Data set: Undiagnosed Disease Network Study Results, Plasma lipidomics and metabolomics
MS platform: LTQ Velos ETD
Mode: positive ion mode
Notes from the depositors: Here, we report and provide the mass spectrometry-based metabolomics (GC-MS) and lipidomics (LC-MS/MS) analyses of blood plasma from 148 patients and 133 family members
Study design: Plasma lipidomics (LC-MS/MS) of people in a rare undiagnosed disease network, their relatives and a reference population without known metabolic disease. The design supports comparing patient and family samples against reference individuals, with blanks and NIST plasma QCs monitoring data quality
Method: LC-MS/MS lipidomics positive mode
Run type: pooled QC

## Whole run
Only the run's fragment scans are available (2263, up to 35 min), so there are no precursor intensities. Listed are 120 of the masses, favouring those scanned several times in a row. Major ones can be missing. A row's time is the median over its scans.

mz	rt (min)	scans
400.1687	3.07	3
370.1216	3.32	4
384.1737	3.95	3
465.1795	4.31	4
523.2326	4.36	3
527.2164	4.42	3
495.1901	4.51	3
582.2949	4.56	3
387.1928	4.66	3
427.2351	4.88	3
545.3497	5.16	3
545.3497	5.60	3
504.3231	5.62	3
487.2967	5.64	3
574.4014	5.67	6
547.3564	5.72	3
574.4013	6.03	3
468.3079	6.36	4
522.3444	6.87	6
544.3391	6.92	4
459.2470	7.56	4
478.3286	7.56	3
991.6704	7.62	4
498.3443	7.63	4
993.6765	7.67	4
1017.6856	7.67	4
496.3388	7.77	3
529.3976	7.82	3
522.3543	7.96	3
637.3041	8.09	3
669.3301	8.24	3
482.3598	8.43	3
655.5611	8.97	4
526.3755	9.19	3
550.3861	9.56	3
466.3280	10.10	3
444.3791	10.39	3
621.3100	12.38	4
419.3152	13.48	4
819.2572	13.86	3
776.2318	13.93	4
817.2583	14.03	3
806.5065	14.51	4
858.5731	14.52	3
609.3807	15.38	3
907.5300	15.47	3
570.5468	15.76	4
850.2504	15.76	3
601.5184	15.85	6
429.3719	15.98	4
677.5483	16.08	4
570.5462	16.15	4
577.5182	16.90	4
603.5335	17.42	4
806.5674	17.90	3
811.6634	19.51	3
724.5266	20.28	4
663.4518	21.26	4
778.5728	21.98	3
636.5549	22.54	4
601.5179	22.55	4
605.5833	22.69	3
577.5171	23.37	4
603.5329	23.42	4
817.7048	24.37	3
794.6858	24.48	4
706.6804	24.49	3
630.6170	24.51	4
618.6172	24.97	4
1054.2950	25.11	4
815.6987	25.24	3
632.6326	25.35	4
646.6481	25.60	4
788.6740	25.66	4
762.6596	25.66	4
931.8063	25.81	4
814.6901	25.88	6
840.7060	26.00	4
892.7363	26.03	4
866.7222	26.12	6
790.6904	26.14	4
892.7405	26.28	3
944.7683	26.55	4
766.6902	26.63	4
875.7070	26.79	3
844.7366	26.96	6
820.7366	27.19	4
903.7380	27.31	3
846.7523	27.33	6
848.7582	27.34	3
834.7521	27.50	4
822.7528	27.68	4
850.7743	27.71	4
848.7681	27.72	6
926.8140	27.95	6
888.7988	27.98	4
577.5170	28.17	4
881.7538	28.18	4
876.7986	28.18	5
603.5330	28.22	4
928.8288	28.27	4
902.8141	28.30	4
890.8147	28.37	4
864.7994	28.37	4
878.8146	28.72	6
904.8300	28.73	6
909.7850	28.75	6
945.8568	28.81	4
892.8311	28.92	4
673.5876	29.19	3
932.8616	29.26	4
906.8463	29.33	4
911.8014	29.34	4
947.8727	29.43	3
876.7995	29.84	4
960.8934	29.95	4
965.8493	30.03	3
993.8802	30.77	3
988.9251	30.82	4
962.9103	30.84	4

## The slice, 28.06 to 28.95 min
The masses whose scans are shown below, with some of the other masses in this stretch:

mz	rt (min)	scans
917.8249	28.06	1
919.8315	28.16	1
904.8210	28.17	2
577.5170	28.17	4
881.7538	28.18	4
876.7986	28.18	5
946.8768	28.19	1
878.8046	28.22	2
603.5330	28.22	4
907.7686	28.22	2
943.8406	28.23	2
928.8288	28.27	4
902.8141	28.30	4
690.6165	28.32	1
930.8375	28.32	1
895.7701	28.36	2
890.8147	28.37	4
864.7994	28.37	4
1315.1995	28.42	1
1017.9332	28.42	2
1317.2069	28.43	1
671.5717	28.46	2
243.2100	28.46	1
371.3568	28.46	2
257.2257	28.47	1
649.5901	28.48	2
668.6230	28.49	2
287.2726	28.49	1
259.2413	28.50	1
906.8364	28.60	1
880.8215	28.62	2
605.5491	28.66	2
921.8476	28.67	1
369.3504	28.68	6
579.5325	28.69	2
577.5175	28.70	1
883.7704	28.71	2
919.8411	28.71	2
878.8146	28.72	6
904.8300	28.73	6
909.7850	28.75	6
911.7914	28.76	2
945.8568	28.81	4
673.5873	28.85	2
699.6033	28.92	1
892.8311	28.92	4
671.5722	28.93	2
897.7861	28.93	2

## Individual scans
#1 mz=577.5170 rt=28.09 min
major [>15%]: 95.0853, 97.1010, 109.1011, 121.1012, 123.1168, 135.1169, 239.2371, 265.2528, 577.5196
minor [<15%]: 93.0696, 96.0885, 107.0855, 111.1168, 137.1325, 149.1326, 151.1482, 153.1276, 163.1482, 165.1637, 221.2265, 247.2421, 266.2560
Composition C37H69O4+; not identified further. (p = 1.00). Likely class: Glycerolipids.
Peaks: m/z 93.0696 C7H9+; m/z 95.0853 C7H11+; m/z 97.1010 C7H13+; m/z 107.0855 C8H11+; m/z 109.1011 C8H13+; m/z 111.1168 C8H15+; m/z 121.1012 C9H13+; m/z 123.1168 C9H15+; m/z 135.1169 C10H15+; m/z 137.1325 C10H17+; m/z 149.1326 C11H17+; m/z 151.1482 C11H19+; m/z 153.1276 C10H17O+; m/z 163.1482 C12H19+; m/z 165.1637 C12H21+; m/z 221.2265 C16H29+; m/z 239.2371 C16H31O+; m/z 247.2421 C18H31+; m/z 265.2528 C18H33O+; m/z 577.5196 precursor

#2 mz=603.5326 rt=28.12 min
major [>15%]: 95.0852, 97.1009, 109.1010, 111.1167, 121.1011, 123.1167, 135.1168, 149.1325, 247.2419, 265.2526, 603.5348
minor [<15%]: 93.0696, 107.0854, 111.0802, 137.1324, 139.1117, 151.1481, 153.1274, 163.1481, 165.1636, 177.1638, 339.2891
Composition C39H71O4+; not identified further. (p = 1.00). Likely class: Glycerolipids.
Peaks: m/z 93.0696 C7H9+; m/z 95.0852 C7H11+; m/z 97.1009 C7H13+; m/z 107.0854 C8H11+; m/z 109.1010 C8H13+; m/z 111.0802 C7H11O+; m/z 111.1167 C8H15+; m/z 121.1011 C9H13+; m/z 123.1167 C9H15+; m/z 135.1168 C10H15+; m/z 137.1324 C10H17+; m/z 139.1117 C9H15O+; m/z 149.1325 C11H17+; m/z 151.1481 C11H19+; m/z 153.1274 C10H17O+; m/z 163.1481 C12H19+; m/z 165.1636 C12H21+; m/z 177.1638 C13H21+; m/z 247.2419 C18H31+; m/z 265.2526 C18H33O+; m/z 339.2891 C21H39O3+; m/z 603.5348 precursor

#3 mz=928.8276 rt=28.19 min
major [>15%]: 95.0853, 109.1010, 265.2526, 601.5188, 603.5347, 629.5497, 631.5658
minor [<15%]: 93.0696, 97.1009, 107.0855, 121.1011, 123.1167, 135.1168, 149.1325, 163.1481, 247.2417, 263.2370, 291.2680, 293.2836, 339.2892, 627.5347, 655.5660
[M+NH4]+ of TG 56:4, C59H106O6 (rule-based lipid annotation).
Peaks: m/z 93.0696 C7H9+; m/z 95.0853 C7H11+; m/z 97.1009 C7H13+; m/z 107.0855 C8H11+; m/z 109.1010 C8H13+; m/z 121.1011 C9H13+; m/z 123.1167 C9H15+; m/z 135.1168 C10H15+; m/z 149.1325 C11H17+; m/z 163.1481 C12H19+; m/z 247.2417 C18H31+; m/z 263.2370 C18H31O+; m/z 265.2526 C18H33O+; m/z 291.2680 C20H35O+; m/z 293.2836 C20H37O+; m/z 339.2892 C21H39O3+; m/z 601.5188 C39H69O4+; m/z 603.5347 C39H71O4+; m/z 627.5347 C41H71O4+; m/z 629.5497 C41H73O4+; m/z 631.5658 C41H75O4+; m/z 655.5660 C43H75O4+

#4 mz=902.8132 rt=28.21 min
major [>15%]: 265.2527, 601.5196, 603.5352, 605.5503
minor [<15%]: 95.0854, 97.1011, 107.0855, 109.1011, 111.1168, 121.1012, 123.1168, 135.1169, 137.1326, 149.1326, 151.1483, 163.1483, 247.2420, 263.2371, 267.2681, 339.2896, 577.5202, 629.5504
[M+NH4]+ of TG 54:3, C57H104O6 (rule-based lipid annotation). Sum composition; the individual chains are not resolved.
Peaks: m/z 95.0854 C7H11+; m/z 97.1011 C7H13+; m/z 109.1011 C8H13+; m/z 121.1012 C9H13+; m/z 123.1168 C9H15+; m/z 135.1169 C10H15+; m/z 149.1326 C11H17+; m/z 247.2420 C18H31+; m/z 263.2371 C18H31O+; m/z 265.2527 C18H33O+; m/z 339.2896 C21H39O3+; m/z 601.5196 C39H69O4+; m/z 603.5352 C39H71O4+; m/z 605.5503 C39H73O4+; m/z 629.5504 C41H73O4+

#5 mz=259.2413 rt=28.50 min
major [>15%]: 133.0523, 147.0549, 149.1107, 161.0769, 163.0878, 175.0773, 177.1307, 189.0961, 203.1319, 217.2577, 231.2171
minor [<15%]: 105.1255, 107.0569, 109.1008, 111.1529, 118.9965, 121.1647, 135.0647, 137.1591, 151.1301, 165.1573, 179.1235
Composition C19H31+; not identified further. This scan alone may not settle the call. Some main peaks are unassigned, so the spectrum may be mixed.

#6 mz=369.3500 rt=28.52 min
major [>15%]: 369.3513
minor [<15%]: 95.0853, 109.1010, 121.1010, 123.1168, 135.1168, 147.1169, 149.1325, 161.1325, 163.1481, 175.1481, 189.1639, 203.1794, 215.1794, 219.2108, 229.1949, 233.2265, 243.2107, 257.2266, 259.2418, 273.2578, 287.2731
Composition C27H45+; not identified further. (p = 1.00). Likely class: Steroids and steroid derivatives.
Peaks: m/z 95.0853 C7H11+; m/z 109.1010 C8H13+; m/z 121.1010 C9H13+; m/z 123.1168 C9H15+; m/z 135.1168 C10H15+; m/z 147.1169 C11H15+; m/z 149.1325 C11H17+; m/z 161.1325 C12H17+; m/z 163.1481 C12H19+; m/z 175.1481 C13H19+; m/z 189.1639 C14H21+; m/z 203.1794 C15H23+; m/z 215.1794 C16H23+; m/z 219.2108 C16H27+; m/z 229.1949 C17H25+; m/z 233.2265 C17H29+; m/z 243.2107 C18H27+; m/z 257.2266 C19H29+; m/z 259.2418 C19H31+; m/z 273.2578 C20H33+; m/z 287.2731 C21H35+; m/z 369.3513 precursor

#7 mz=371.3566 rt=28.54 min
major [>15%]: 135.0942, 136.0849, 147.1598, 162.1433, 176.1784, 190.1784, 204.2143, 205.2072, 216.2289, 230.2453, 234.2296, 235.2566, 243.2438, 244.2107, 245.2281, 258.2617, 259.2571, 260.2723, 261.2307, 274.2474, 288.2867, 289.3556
By mass alone: 147.1598 C6H19N4+. No confident formula. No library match.

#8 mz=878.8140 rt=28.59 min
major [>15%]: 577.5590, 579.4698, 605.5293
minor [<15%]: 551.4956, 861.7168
Composition C55H108NO6+; not identified further. This scan alone may not settle the call. Some main peaks are unassigned, so the spectrum may be mixed.

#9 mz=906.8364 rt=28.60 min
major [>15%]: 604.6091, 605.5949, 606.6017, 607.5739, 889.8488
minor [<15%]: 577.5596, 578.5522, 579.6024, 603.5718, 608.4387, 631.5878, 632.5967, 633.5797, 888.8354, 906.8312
Tentative composition C57H110NO6+. The selected precursor is its M+2 isotope peak.

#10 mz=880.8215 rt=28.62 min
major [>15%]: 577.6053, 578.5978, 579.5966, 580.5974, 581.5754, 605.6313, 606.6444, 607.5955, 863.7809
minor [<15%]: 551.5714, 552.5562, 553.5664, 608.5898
Tentative composition C55H108NO6+. The selected precursor is its M+2 isotope peak.

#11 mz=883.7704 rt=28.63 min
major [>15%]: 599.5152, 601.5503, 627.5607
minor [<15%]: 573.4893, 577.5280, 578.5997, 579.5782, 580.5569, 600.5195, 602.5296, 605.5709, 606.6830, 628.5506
Tentative composition C55H104NaO6+. This scan alone may not settle the call.

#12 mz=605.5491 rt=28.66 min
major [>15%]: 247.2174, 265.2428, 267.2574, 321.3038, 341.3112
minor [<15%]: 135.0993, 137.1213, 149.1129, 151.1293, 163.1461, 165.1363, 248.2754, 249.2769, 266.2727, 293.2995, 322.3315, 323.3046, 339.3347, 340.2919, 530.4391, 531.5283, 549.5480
Tentative composition C39H73O4+.

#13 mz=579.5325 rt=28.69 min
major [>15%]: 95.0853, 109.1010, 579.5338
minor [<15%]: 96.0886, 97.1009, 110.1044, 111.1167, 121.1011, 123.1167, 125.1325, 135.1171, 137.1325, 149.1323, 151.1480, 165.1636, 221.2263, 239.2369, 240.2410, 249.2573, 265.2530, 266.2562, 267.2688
Tentative composition C37H71O4+.
Peaks: m/z 95.0853 C7H11+; m/z 97.1009 C7H13+; m/z 109.1010 C8H13+; m/z 111.1167 C8H15+; m/z 121.1011 C9H13+; m/z 123.1167 C9H15+; m/z 125.1325 C9H17+; m/z 135.1171 C10H15+; m/z 137.1325 C10H17+; m/z 151.1480 C11H19+; m/z 165.1636 C12H21+; m/z 221.2263 C16H29+; m/z 239.2369 C16H31O+; m/z 249.2573 C18H33+; m/z 265.2530 C18H33O+; m/z 267.2688 C18H35O+; m/z 579.5338 precursor

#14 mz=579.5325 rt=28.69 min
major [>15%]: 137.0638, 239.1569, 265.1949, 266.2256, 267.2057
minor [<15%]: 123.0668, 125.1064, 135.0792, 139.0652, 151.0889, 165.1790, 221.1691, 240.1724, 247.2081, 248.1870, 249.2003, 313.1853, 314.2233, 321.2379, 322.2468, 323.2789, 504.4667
Composition C37H71O4+; not identified further. This scan alone may not settle the call.

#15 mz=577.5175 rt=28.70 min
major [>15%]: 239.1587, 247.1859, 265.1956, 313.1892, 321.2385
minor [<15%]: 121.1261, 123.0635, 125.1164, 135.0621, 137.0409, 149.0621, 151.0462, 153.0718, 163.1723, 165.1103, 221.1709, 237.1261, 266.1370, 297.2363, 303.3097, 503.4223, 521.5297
Composition C37H69O4+; not identified further. This scan alone may not settle the call.

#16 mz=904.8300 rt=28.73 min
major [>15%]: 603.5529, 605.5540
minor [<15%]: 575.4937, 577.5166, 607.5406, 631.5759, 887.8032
Tentative composition C57H110NO6+.

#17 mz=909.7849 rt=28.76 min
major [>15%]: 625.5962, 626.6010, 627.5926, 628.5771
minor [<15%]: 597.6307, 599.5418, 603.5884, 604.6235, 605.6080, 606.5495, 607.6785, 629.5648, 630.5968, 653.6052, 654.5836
Composition C57H106NaO6+; not identified further. This scan alone may not settle the call.

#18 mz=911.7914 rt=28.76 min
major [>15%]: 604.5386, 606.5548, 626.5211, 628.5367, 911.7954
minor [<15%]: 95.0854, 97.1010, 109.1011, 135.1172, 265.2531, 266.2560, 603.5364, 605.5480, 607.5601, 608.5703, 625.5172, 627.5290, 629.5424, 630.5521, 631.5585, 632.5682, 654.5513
Tentative composition C57H106NaO6+. The selected precursor is its M+2 isotope peak.

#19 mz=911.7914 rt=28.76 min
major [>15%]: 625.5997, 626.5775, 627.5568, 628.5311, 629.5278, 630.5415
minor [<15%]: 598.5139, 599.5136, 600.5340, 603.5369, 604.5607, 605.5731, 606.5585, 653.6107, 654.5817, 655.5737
Tentative composition C57H106NaO6+. The selected precursor is its M+2 isotope peak.

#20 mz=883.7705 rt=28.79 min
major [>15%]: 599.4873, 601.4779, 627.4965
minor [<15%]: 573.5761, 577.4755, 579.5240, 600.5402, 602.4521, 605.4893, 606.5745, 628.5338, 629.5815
Likely formula C55H104O6 ([M+Na]+, ion C55H104NaO6+). (p = 0.92). Likely class: Glycerolipids. This scan alone may not settle the call.
Peaks: m/z 601.4779 C36H66NaO5+; m/z 627.4965 C38H68NaO5+

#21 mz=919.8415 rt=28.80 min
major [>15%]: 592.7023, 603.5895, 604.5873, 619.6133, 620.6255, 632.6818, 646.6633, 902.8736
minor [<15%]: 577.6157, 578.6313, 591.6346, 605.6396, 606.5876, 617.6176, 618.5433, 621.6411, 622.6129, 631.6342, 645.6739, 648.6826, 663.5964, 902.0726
Tentative composition C57H111N2O6+. This ion alone may not settle the call.

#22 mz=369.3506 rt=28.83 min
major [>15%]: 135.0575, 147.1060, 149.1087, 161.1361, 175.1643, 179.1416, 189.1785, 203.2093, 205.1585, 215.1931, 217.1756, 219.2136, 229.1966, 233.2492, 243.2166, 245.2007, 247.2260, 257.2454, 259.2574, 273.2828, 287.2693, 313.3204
Tentative composition C27H45+. This scan alone may not settle the call. Some main peaks are unassigned, so the spectrum may be mixed.

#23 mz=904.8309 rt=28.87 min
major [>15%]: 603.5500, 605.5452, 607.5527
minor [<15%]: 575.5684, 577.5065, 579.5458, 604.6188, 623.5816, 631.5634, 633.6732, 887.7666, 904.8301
Composition C57H110NO6+; not identified further. This scan alone may not settle the call.

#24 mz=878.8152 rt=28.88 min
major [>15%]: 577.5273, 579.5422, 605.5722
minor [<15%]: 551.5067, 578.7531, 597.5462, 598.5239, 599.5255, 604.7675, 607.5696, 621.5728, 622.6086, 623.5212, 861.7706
Comes out with scan 20, and together they fit one molecule, C55H104O6, as [M+Na]+ there and [M+NH4]+ here. So this ion is probably C55H108NO6+.

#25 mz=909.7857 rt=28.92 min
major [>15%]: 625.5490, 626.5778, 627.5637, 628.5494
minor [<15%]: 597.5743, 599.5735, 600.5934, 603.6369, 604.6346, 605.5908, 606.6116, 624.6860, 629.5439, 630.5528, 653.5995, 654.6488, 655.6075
Composition C57H106NaO6+; not identified further. This scan alone may not settle the call.

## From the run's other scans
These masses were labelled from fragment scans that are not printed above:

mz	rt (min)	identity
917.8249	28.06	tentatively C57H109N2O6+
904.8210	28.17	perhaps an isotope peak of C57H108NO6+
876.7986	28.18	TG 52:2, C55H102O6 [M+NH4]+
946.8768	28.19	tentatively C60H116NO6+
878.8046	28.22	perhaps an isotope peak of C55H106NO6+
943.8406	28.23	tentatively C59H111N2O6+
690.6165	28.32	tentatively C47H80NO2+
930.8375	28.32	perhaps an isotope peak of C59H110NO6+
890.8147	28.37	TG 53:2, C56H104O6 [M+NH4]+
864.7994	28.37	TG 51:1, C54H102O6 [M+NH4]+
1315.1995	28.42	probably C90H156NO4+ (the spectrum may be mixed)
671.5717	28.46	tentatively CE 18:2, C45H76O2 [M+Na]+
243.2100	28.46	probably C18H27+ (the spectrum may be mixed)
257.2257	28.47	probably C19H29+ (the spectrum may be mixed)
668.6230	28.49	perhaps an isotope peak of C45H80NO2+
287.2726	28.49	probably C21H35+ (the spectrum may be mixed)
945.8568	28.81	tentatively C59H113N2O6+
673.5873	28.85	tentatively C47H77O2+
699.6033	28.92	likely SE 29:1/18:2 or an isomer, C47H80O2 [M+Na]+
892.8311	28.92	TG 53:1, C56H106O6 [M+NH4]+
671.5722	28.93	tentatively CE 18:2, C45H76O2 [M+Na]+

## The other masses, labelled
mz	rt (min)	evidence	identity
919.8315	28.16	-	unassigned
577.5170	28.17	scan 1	C37H69O4+
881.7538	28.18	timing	probably [M+Na]+ of the molecule that gives 876.7986 (TG 52:2)
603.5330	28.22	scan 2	C39H71O4+
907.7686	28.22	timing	probably [M+Na]+ of the molecule that gives 902.8141 (TG 54:3)
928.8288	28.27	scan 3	TG 56:4, C59H106O6 [M+NH4]+
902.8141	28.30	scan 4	TG 54:3, C57H104O6 [M+NH4]+
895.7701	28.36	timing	probably [M+Na]+ of the molecule that gives 890.8147 (TG 53:2)
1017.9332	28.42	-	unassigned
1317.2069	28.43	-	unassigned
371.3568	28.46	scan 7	unassigned
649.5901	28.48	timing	probably [M+H]+ of the molecule that gives 671.5717 (tentatively CE 18:2)
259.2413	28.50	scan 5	probably C19H31+ (the spectrum may be mixed)
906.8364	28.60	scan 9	perhaps an isotope peak of C57H110NO6+
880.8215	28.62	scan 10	perhaps an isotope peak of C55H108NO6+
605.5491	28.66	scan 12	tentatively C39H73O4+
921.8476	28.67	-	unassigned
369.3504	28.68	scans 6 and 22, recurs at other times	C27H45+ (perhaps background, or a peak's tail)
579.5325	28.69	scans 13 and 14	tentatively C37H71O4+
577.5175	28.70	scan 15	probably C37H69O4+
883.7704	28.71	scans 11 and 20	probably C55H104O6 [M+Na]+
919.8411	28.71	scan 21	tentatively C57H111N2O6+
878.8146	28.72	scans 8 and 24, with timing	probably [M+NH4]+ of the molecule that gives 883.7704 (C55H104O6)
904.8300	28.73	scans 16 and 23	tentatively C57H110NO6+
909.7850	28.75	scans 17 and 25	probably C57H106NaO6+
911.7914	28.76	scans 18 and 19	perhaps an isotope peak of C57H106NaO6+
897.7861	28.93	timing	probably [M+Na]+ of the molecule that gives 892.8311 (TG 53:1)

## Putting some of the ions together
- At 28.18 min, 2 masses probably come from one molecule, TG 52:2 (C55H102O6): 876.7986 [M+NH4]+ and 881.7538 [M+Na]+.
- At 28.30 min, 2 masses probably come from one molecule, TG 54:3 (C57H104O6): 902.8141 [M+NH4]+ and 907.7686 [M+Na]+.
- At 28.37 min, 2 masses probably come from one molecule, TG 53:2 (C56H104O6): 890.8147 [M+NH4]+ and 895.7701 [M+Na]+.
- At 28.46 min, 2 masses probably come from one molecule, tentatively CE 18:2 (C45H76O2): 671.5717 [M+Na]+ and 649.5901 [M+H]+.
- At 28.71 min, 2 masses probably come from one molecule, C55H104O6: 883.7704 [M+Na]+ and 878.8146 [M+NH4]+.
- At 28.92 min, 2 masses probably come from one molecule, TG 53:1 (C56H106O6): 892.8311 [M+NH4]+ and 897.7861 [M+Na]+.